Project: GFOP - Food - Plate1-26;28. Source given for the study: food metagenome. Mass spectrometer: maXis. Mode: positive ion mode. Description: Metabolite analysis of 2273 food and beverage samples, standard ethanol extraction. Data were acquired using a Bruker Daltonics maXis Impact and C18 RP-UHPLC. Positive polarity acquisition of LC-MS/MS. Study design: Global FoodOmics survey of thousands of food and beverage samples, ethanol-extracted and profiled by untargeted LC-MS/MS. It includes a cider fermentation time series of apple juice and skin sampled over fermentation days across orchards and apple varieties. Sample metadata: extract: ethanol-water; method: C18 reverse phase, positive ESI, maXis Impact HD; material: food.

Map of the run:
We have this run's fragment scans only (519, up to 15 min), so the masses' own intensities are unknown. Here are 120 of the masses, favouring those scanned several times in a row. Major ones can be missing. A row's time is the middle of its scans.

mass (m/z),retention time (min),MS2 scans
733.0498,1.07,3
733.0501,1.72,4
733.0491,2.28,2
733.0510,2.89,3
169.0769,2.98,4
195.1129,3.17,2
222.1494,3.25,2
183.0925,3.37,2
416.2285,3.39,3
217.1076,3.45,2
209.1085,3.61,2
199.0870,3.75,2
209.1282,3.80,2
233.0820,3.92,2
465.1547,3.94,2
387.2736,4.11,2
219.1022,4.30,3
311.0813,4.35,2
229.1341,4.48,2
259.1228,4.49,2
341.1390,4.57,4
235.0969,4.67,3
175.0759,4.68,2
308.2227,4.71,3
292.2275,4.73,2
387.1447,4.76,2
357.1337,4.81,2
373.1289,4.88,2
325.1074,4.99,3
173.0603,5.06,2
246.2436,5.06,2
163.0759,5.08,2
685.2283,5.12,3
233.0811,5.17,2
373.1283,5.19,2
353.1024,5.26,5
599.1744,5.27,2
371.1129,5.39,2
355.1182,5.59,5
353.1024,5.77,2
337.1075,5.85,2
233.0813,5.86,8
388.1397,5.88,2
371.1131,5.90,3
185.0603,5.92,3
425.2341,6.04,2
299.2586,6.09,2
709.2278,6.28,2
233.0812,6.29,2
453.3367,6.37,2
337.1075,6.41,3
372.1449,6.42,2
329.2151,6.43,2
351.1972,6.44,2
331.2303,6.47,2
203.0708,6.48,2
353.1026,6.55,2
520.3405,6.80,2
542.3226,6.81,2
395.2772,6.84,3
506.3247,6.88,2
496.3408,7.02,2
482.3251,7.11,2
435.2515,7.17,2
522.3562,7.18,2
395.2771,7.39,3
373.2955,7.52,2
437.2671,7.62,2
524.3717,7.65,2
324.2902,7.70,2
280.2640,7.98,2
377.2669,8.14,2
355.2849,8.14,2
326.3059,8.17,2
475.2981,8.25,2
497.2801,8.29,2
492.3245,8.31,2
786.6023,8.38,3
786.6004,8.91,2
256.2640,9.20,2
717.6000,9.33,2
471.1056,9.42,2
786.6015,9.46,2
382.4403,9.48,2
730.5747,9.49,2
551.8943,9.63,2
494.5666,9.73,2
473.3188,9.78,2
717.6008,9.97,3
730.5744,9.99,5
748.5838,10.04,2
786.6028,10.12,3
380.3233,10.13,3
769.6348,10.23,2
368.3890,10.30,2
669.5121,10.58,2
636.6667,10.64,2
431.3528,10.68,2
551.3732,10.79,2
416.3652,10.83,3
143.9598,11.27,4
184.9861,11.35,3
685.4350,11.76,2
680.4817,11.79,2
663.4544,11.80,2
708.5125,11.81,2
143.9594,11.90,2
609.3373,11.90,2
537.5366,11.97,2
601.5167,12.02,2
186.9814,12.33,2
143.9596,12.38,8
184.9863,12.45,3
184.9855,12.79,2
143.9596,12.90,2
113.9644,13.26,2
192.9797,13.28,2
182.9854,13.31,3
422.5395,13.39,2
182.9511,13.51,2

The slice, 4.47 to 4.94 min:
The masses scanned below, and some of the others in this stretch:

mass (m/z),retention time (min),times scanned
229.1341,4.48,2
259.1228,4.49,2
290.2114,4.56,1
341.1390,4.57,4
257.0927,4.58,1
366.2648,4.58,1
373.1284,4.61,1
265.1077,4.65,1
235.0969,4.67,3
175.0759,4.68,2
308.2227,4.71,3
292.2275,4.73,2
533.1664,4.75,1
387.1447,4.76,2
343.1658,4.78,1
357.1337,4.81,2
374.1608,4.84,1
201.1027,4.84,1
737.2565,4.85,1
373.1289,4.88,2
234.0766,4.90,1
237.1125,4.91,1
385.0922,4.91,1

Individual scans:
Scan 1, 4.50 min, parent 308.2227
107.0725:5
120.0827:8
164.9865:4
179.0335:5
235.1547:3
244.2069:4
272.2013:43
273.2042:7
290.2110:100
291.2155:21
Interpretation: Best ion formula, uncertain: C18H30NO3+. This ion alone may not settle the call.

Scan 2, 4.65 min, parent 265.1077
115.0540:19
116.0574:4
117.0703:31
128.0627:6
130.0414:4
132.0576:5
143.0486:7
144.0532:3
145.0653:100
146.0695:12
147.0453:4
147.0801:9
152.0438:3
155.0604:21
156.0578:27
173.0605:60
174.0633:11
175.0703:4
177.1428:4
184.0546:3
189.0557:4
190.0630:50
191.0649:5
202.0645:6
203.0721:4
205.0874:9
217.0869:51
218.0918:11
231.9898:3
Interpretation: Composition C14H17O5+; not identified further. (p = 0.97).
Candidates, with the chance of each:
- COC(=O)C=CC=Cc1cc(OC)c(O)c(OC)c1 as [M+H]+, p=0.06
- COc1cc(C2OCC3C(O)OCC23)cc(OC)c1O as [M+H-H2O]+, p=0.05
- other, p=0.89
Annotated peaks:
- 217.0869 C13H13O3+ loss of CH4O2
- 205.0874 C12H13O3+ loss of C2H4O2
- 203.0721 C12H11O3+ loss of C2H6O2
- 190.0630 C11H10O3+•
- 173.0605 C11H9O2+ loss of C3H8O3
- 156.0578 C11H8O+•
- 147.0453 C9H7O2+ loss of C5H10O3
- 145.0653 C10H9O+ loss of C4H8O4
- 117.0703 C9H9+ loss of C5H8O5

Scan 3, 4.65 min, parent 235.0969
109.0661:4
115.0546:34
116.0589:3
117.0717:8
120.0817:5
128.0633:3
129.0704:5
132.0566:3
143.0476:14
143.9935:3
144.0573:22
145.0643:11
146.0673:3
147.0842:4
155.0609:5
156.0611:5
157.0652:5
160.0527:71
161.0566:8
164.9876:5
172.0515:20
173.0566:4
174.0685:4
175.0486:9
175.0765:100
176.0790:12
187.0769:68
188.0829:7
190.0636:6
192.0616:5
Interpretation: Composition C13H15O4+; not identified further. (p = 1.00).
Candidates for C13H16O5 [M+H-H2O]+, with the chance of each:
- COc1cc(C2OCC3C(O)OCC23)ccc1O (in silico), p=0.11
- other, p=0.89
Annotated peaks:
- 187.0769 C12H11O2+ loss of CH4O2
- 175.0765 C11H11O2+ loss of C2H4O2
- 160.0527 C10H8O2+•
- 157.0652 C11H9O+ loss of C2H6O3
- 144.0573 C10H8O+•
- 129.0704 C10H9+ loss of C3H6O4
- 115.0546 C9H7+ loss of C4H8O4

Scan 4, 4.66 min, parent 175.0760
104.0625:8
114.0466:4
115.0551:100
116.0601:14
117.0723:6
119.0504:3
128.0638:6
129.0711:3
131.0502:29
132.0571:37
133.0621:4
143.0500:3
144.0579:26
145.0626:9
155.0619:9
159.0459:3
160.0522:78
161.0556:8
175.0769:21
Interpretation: Composition C11H11O2+; not identified further. A better scan would help confirm this. (p = 0.98).
Candidates for C11H12O3 [M+H-H2O]+, with the chance of each:
- 2-methoxy-6-[(E)-prop-1-enyl]benzoic acid, CC=Cc1cccc(OC)c1C(=O)O, p=0.08
- 5-methoxy-1,2-dihydronaphthalene-1,2-diol, COc1cccc2c1C=CC(O)C2O, p=0.06
- 4-hydroxy-5-methoxy-3,4-dihydro-2H-naphthalen-1-one, COc1cccc2c1C(O)CCC2=O, p=0.04
- Dehydrozingerone, COc1cc(C=CC(C)=O)ccc1O, p=0.03
- other, p=0.79
Annotated peaks:
- 175.0769 C11H11O2+ precursor
- 160.0522 C10H8O2+•
- 144.0579 C10H8O+•
- 132.0571 C9H8O+•
- 131.0502 C9H7O+ loss of C2H4O
- 115.0551 C9H7+ loss of C2H4O2

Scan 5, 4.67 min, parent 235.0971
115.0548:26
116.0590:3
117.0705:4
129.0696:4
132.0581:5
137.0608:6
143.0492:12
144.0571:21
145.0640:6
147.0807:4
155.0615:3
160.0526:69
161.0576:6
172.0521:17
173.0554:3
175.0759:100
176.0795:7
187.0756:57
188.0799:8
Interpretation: Losses from the precursor: C2H4O2 to 175.0759. Small ions: 115.0548 C9H7+.

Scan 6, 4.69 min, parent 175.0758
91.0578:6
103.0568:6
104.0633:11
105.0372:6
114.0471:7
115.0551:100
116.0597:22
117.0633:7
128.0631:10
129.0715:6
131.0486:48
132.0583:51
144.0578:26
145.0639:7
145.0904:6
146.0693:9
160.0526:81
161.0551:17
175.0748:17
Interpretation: Composition C11H11O2+; not identified further. (p = 1.00).
Candidates for C11H12O3 [M+H-H2O]+, with the chance of each:
- 2-methoxy-6-[(E)-prop-1-enyl]benzoic acid, CC=Cc1cccc(OC)c1C(=O)O, p=0.08
- 5-methoxy-1,2-dihydronaphthalene-1,2-diol, COc1cccc2c1C=CC(O)C2O, p=0.06
- 4-hydroxy-5-methoxy-3,4-dihydro-2H-naphthalen-1-one, COc1cccc2c1C(O)CCC2=O, p=0.04
- Dehydrozingerone, COc1cc(C=CC(C)=O)ccc1O, p=0.04
- other, p=0.78
Annotated peaks:
- 175.0748 C11H11O2+ precursor
- 160.0526 C10H8O2+•
- 144.0578 C10H8O+•
- 132.0583 C9H8O+•
- 129.0715 C10H9+ loss of CH2O2
- 115.0551 C9H7+ loss of C2H4O2
- 104.0633 C8H8+•

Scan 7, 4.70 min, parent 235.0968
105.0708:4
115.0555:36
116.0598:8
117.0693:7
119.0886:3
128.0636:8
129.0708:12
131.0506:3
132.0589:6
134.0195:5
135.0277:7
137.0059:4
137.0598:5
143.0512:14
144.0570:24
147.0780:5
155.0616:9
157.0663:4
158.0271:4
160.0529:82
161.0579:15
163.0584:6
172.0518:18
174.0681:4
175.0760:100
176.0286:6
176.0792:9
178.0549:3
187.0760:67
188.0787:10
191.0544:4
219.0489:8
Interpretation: Best ion formula, uncertain: C13H15O4+. This spectrum alone may not be enough to confirm it. (p = 0.61).
Annotated peaks:
- 187.0760 C12H11O2+ loss of CH4O2
- 175.0760 C11H11O2+ loss of C2H4O2
- 160.0529 C10H8O2+•
- 144.0570 C10H8O+•
- 137.0598 C8H9O2+ loss of C5H6O2
- 129.0708 C10H9+ loss of C3H6O4
- 115.0555 C9H7+ loss of C4H8O4
- 105.0708 C8H9+ loss of C5H6O4

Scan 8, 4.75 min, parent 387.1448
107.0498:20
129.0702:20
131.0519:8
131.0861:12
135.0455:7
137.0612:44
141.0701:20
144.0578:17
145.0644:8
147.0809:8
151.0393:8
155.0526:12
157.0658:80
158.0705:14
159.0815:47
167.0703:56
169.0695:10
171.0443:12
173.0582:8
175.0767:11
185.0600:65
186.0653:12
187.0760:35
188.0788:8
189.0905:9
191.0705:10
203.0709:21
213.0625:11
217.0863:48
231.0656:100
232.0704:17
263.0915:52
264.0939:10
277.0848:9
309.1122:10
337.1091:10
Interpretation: Ion C21H23O7+, likely [M+H]+ of C21H22O7; structure open. (p = 0.99).
Annotated peaks:
- 337.1091 C20H17O5+
- 203.0709 C12H11O3+ loss of C9H12O4
- 187.0760 C12H11O2+
- 185.0600 C12H9O2+
- 175.0767 C11H11O2+
- 171.0443 C11H7O2+
- 159.0815 C11H11O+
- 157.0658 C11H9O+
- 151.0393 C8H7O3+
- 147.0809 C10H11O+
- 144.0578 C10H8O+•
- 141.0701 C11H9+
- 137.0612 C8H9O2+
- 135.0455 C8H7O2+
- 131.0861 C10H11+
- 129.0702 C10H9+
- 107.0498 C7H7O+

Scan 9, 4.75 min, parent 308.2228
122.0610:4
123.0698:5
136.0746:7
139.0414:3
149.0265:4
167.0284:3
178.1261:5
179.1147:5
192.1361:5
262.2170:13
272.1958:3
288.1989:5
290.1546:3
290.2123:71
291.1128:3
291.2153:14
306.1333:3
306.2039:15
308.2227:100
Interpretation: Ion C18H30NO3+, likely [M+H]+ of C18H29NO3; structure open. A better scan would help confirm this. (p = 0.91).
Candidates for C18H29NO3 [M+H]+, with the chance of each:
- CCCCCc1nc(CCCCCCCC(=O)O)ccc1O (in silico), p=0.06
- 1-hydroxy-12-(5-hydroxy-6-methylpyridin-2-yl)dodecan-6-one, Cc1nc(CCCCCCC(=O)CCCCCO)ccc1O, p=0.04
- other, p=0.90
Annotated peaks:
- 308.2227 C18H30NO3+ precursor
- 290.2123 C18H28NO2+ loss of H2O
- 122.0610 C7H8NO+ loss of C11H22O2

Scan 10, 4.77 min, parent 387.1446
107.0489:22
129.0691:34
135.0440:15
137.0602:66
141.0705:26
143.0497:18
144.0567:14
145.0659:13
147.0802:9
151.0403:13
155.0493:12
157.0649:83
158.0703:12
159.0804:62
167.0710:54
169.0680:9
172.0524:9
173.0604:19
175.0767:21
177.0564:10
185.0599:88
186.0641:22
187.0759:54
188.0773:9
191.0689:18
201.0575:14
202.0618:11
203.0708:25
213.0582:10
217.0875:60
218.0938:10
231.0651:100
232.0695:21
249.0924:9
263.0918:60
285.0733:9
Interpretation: Tentative formulas, best first: C14H23N6O5S+, score 0.10. Small ions: 144.0567 C8H6N3+, 141.0705 C11H9+.

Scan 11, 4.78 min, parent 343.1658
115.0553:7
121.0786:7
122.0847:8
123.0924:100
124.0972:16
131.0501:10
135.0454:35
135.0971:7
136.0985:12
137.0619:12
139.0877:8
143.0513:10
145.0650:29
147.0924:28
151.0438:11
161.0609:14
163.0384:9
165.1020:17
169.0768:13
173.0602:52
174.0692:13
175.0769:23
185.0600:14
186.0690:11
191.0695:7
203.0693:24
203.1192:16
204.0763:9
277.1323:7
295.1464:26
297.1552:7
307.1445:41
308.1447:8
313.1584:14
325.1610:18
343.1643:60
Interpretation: Small ions: 147.0924 C9H11N2+, 139.0877 C7H11N2O+, 123.0924 C7H11N2+, 115.0553 C9H7+.

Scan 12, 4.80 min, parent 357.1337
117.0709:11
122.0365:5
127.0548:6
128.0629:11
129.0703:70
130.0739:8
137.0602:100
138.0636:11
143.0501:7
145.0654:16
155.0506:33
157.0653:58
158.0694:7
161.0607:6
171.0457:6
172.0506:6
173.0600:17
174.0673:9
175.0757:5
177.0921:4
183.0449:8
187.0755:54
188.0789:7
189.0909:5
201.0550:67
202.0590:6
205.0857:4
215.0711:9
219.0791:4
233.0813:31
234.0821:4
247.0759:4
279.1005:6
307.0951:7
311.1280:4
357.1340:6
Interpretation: Ion C20H21O6+, likely [M+H]+ of C20H20O6; structure open. (p = 0.97).
Candidates for C20H20O6 [M+H]+, with the chance of each:
- Conidendrin, COc1cc(C2c3cc(O)c(OC)cc3CC3C(=O)OCC32)ccc1O, p=0.27
- 3,4-bis[(4-hydroxy-3-methoxyphenyl)methyl]-2H-furan-5-one, COc1cc(CC2=C(Cc3ccc(O)c(OC)c3)C(=O)OC2)ccc1O, p=0.18
- C=C1C(=O)OCC1C(c1ccc(O)c(OC)c1)c1ccc(O)c(OC)c1, p=0.17
- COc1cc(C2c3cc(O)c(OC)cc3C=C(CO)C2C=O)ccc1O, p=0.06
- other, p=0.32
Annotated peaks:
- 357.1340 C20H21O6+ precursor
- 215.0711 C13H11O3+ loss of C7H10O3
- 183.0449 C12H7O2+ loss of C8H14O4
- 177.0921 C11H13O2+ loss of C9H8O4
- 175.0757 C11H11O2+ loss of C9H10O4
- 173.0600 C11H9O2+ loss of C9H12O4
- 171.0457 C11H7O2+ loss of C9H14O4
- 161.0607 C10H9O2+ loss of C10H12O4
- 157.0653 C11H9O+
- 155.0506 C11H7O+
- 145.0654 C10H9O+
- 143.0501 C10H7O+
- 137.0602 C8H9O2+
- 129.0703 C10H9+
- 128.0629 C10H8+•
- 127.0548 C10H7+
- 117.0709 C9H9+

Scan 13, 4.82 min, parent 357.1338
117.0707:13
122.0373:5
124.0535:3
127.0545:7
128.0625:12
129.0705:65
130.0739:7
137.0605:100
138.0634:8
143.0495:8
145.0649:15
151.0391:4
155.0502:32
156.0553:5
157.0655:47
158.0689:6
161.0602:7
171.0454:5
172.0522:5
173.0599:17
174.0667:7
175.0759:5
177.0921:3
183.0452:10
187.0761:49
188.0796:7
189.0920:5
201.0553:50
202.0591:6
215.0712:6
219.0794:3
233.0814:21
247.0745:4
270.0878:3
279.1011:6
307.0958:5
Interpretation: Ion C20H21O6+, likely [M+H]+ of C20H20O6; structure open. (p = 0.97).
Candidates for C20H20O6 [M+H]+, with the chance of each:
- Conidendrin, COc1cc(C2c3cc(O)c(OC)cc3CC3C(=O)OCC32)ccc1O, p=0.27
- 3,4-bis[(4-hydroxy-3-methoxyphenyl)methyl]-2H-furan-5-one, COc1cc(CC2=C(Cc3ccc(O)c(OC)c3)C(=O)OC2)ccc1O, p=0.18
- C=C1C(=O)OCC1C(c1ccc(O)c(OC)c1)c1ccc(O)c(OC)c1, p=0.17
- COc1cc(C2c3cc(O)c(OC)cc3C=C(CO)C2C=O)ccc1O, p=0.06
- other, p=0.32
Annotated peaks:
- 233.0814 C13H13O4+ loss of C7H8O2
- 215.0712 C13H11O3+ loss of C7H10O3
- 201.0553 C12H9O3+ loss of C8H12O3
- 189.0920 C12H13O2+ loss of C8H8O4
- 187.0761 C12H11O2+ loss of C8H10O4
- 183.0452 C12H7O2+ loss of C8H14O4
- 175.0759 C11H11O2+ loss of C9H10O4
- 171.0454 C11H7O2+ loss of C9H14O4
- 161.0602 C10H9O2+ loss of C10H12O4
- 157.0655 C11H9O+
- 155.0502 C11H7O+
- 151.0391 C8H7O3+
- 145.0649 C10H9O+
- 143.0495 C10H7O+
- 137.0605 C8H9O2+
- 129.0705 C10H9+
- 128.0625 C10H8+•
- 127.0545 C10H7+
- 117.0707 C9H9+

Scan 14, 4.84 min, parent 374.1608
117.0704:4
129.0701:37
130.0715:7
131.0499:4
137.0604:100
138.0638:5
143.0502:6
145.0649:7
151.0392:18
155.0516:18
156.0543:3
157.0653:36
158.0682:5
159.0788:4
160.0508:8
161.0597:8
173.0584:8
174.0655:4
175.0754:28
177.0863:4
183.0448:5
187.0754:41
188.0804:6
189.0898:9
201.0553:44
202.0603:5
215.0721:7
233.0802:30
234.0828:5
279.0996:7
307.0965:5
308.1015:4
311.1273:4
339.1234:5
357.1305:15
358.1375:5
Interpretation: Appears at about the same time as scan 12, and the two masses fit one molecule, C20H20O6, as [M+H]+ there and [M+NH4]+ here. That would make the ion C20H24NO6+.
Annotated peaks:
- 339.1234 C20H19O5+ loss of H2O + NH3
- 215.0721 C13H11O3+ loss of C7H13NO3
- 201.0553 C12H9O3+ loss of C8H15NO3
- 183.0448 C12H7O2+ loss of C8H17NO4
- 157.0653 C11H9O+
- 151.0392 C8H7O3+
- 145.0649 C10H9O+
- 143.0502 C10H7O+
- 137.0604 C8H9O2+
- 131.0499 C9H7O+
- 129.0701 C10H9+

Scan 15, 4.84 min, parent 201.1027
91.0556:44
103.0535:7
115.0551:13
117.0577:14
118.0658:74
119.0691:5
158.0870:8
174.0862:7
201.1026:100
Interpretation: Ion C12H13N2O+, likely [M+H]+ of C12H12N2O; structure open. (p = 0.94).
Candidates for C12H12N2O [M+H]+, with the chance of each:
- 4-benzylidene-2-ethyl-1H-imidazol-5-one, CCC1=NC(=Cc2ccccc2)C(=O)N1, p=0.34
- 2-benzylidene-5-methyliminopyrrolidin-3-one, CN=C1CC(=O)C(=Cc2ccccc2)N1, p=0.12
- 5-benzylidene-2,3-dimethylimidazol-4-one, CC1=NC(=Cc2ccccc2)C(=O)N1C, p=0.05
- other, p=0.49
Annotated peaks:
- 201.1026 C12H13N2O+ precursor
- 118.0658 C8H8N+ loss of C4H5NO
- 117.0577 C8H7N+•
- 115.0551 C9H7+ loss of C3H6N2O
- 91.0556 C7H7+ loss of C5H6N2O

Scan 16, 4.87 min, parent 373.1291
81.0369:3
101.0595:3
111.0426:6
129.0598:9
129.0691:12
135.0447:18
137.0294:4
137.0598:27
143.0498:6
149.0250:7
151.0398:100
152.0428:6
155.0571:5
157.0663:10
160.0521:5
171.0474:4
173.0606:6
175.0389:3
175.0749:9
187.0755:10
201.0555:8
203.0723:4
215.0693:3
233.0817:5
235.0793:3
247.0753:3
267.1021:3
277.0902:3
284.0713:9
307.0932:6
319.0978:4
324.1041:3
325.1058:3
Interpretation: Ion C20H21O7+, likely [M+H]+ of C20H20O7; structure open. (p = 0.95). Likely class: Furanoid lignans.
Annotated peaks:
- 319.0978 C20H15O4+ loss of 3 H2O
- 233.0817 C13H13O4+ loss of C7H8O3
- 201.0555 C12H9O3+ loss of C8H12O4
- 173.0606 C11H9O2+
- 157.0663 C11H9O+
- 151.0398 C8H7O3+
- 149.0250 C8H5O3+
- 143.0498 C10H7O+
- 137.0598 C8H9O2+
- 135.0447 C8H7O2+

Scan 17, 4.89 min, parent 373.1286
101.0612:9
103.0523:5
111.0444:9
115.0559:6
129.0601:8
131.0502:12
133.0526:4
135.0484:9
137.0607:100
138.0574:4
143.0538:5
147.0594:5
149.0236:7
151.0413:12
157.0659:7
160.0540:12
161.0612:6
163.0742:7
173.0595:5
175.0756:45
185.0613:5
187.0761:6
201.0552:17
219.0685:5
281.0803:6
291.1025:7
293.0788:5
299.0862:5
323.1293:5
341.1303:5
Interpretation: Ion C20H21O7+, likely [M+H]+ of C20H20O7; structure open. (p = 0.76).
Annotated peaks:
- 291.1025 C19H15O3+
- 201.0552 C12H9O3+ loss of C8H12O4
- 187.0761 C12H11O2+ loss of C8H10O5
- 185.0613 C12H9O2+ loss of C8H12O5
- 175.0756 C11H11O2+ loss of C9H10O5
- 161.0612 C10H9O2+
- 157.0659 C11H9O+
- 149.0236 C8H5O3+
- 137.0607 C8H9O2+
- 131.0502 C9H7O+
- 115.0559 C9H7+
- 111.0444 C6H7O2+
- 101.0612 C5H9O2+

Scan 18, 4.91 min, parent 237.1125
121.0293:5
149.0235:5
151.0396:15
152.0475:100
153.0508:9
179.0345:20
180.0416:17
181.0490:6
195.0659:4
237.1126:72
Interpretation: Best ion formula, uncertain: C13H17O4+. (p = 0.75).
Candidates for C13H16O4 [M+H]+, with the chance of each:
- COC1=C(OC)C(=O)C(CC=C(C)C)=CC1=O, p=0.13
- 1-(2,4,6-trimethoxyphenyl)but-2-en-1-one, CC=CC(=O)c1c(OC)cc(OC)cc1OC, p=0.06
- CCc1c(O)cc(OC)c2c1OC(C)CC2=O, p=0.05
- methyl 3-methoxy-4-(2-methylprop-1-enoxy)benzoate, COC(=O)c1ccc(OC=C(C)C)c(OC)c1, p=0.04
- other, p=0.72
Annotated peaks:
- 237.1126 C13H17O4+ precursor
- 179.0345 C9H7O4+ loss of C4H10
- 152.0475 C8H8O3+•
- 151.0396 C8H7O3+ loss of C5H10O
- 149.0235 C8H5O3+ loss of C5H12O
- 121.0293 C7H5O2+ loss of C6H12O2

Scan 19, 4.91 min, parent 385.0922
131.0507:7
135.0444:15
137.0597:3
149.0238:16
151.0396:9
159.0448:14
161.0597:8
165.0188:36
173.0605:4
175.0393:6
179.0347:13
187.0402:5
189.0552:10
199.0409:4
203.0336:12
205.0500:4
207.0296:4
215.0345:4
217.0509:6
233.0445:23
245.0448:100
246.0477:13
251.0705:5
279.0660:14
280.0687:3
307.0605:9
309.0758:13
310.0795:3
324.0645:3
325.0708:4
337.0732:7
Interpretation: Ion C20H17O8+, likely [M+H]+ of C20H16O8; structure open.

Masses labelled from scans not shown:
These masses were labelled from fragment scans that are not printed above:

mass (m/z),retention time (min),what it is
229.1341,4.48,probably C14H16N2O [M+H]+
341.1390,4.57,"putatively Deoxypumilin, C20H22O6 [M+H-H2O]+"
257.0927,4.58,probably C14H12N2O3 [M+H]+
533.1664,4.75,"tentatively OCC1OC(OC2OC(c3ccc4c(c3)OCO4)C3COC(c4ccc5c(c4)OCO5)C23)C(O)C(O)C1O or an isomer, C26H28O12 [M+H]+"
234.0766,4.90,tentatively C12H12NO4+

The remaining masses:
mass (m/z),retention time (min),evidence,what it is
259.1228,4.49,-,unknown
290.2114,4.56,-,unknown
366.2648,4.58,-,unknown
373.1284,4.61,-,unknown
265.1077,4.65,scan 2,C14H17O5+
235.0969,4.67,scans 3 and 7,C13H15O4+
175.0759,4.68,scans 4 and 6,probably C11H11O2+
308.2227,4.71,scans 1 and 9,probably C18H29NO3 [M+H]+
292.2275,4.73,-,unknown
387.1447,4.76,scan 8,probably C21H22O7 [M+H]+
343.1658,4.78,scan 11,unknown
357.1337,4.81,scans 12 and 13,probably C20H20O6 [M+H]+
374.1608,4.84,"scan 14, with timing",probably [M+NH4]+ of the molecule that gives 357.1337 (C20H20O6)
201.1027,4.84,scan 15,probably C12H12N2O [M+H]+
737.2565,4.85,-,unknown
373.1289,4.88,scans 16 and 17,probably C20H20O7 [M+H]+
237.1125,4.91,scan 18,tentatively C13H17O4+
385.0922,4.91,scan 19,probably C20H16O8 [M+H]+

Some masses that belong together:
- At 4.81 min, 2 masses probably come from one molecule, C20H20O6: 357.1337 [M+H]+ and 374.1608 [M+NH4]+.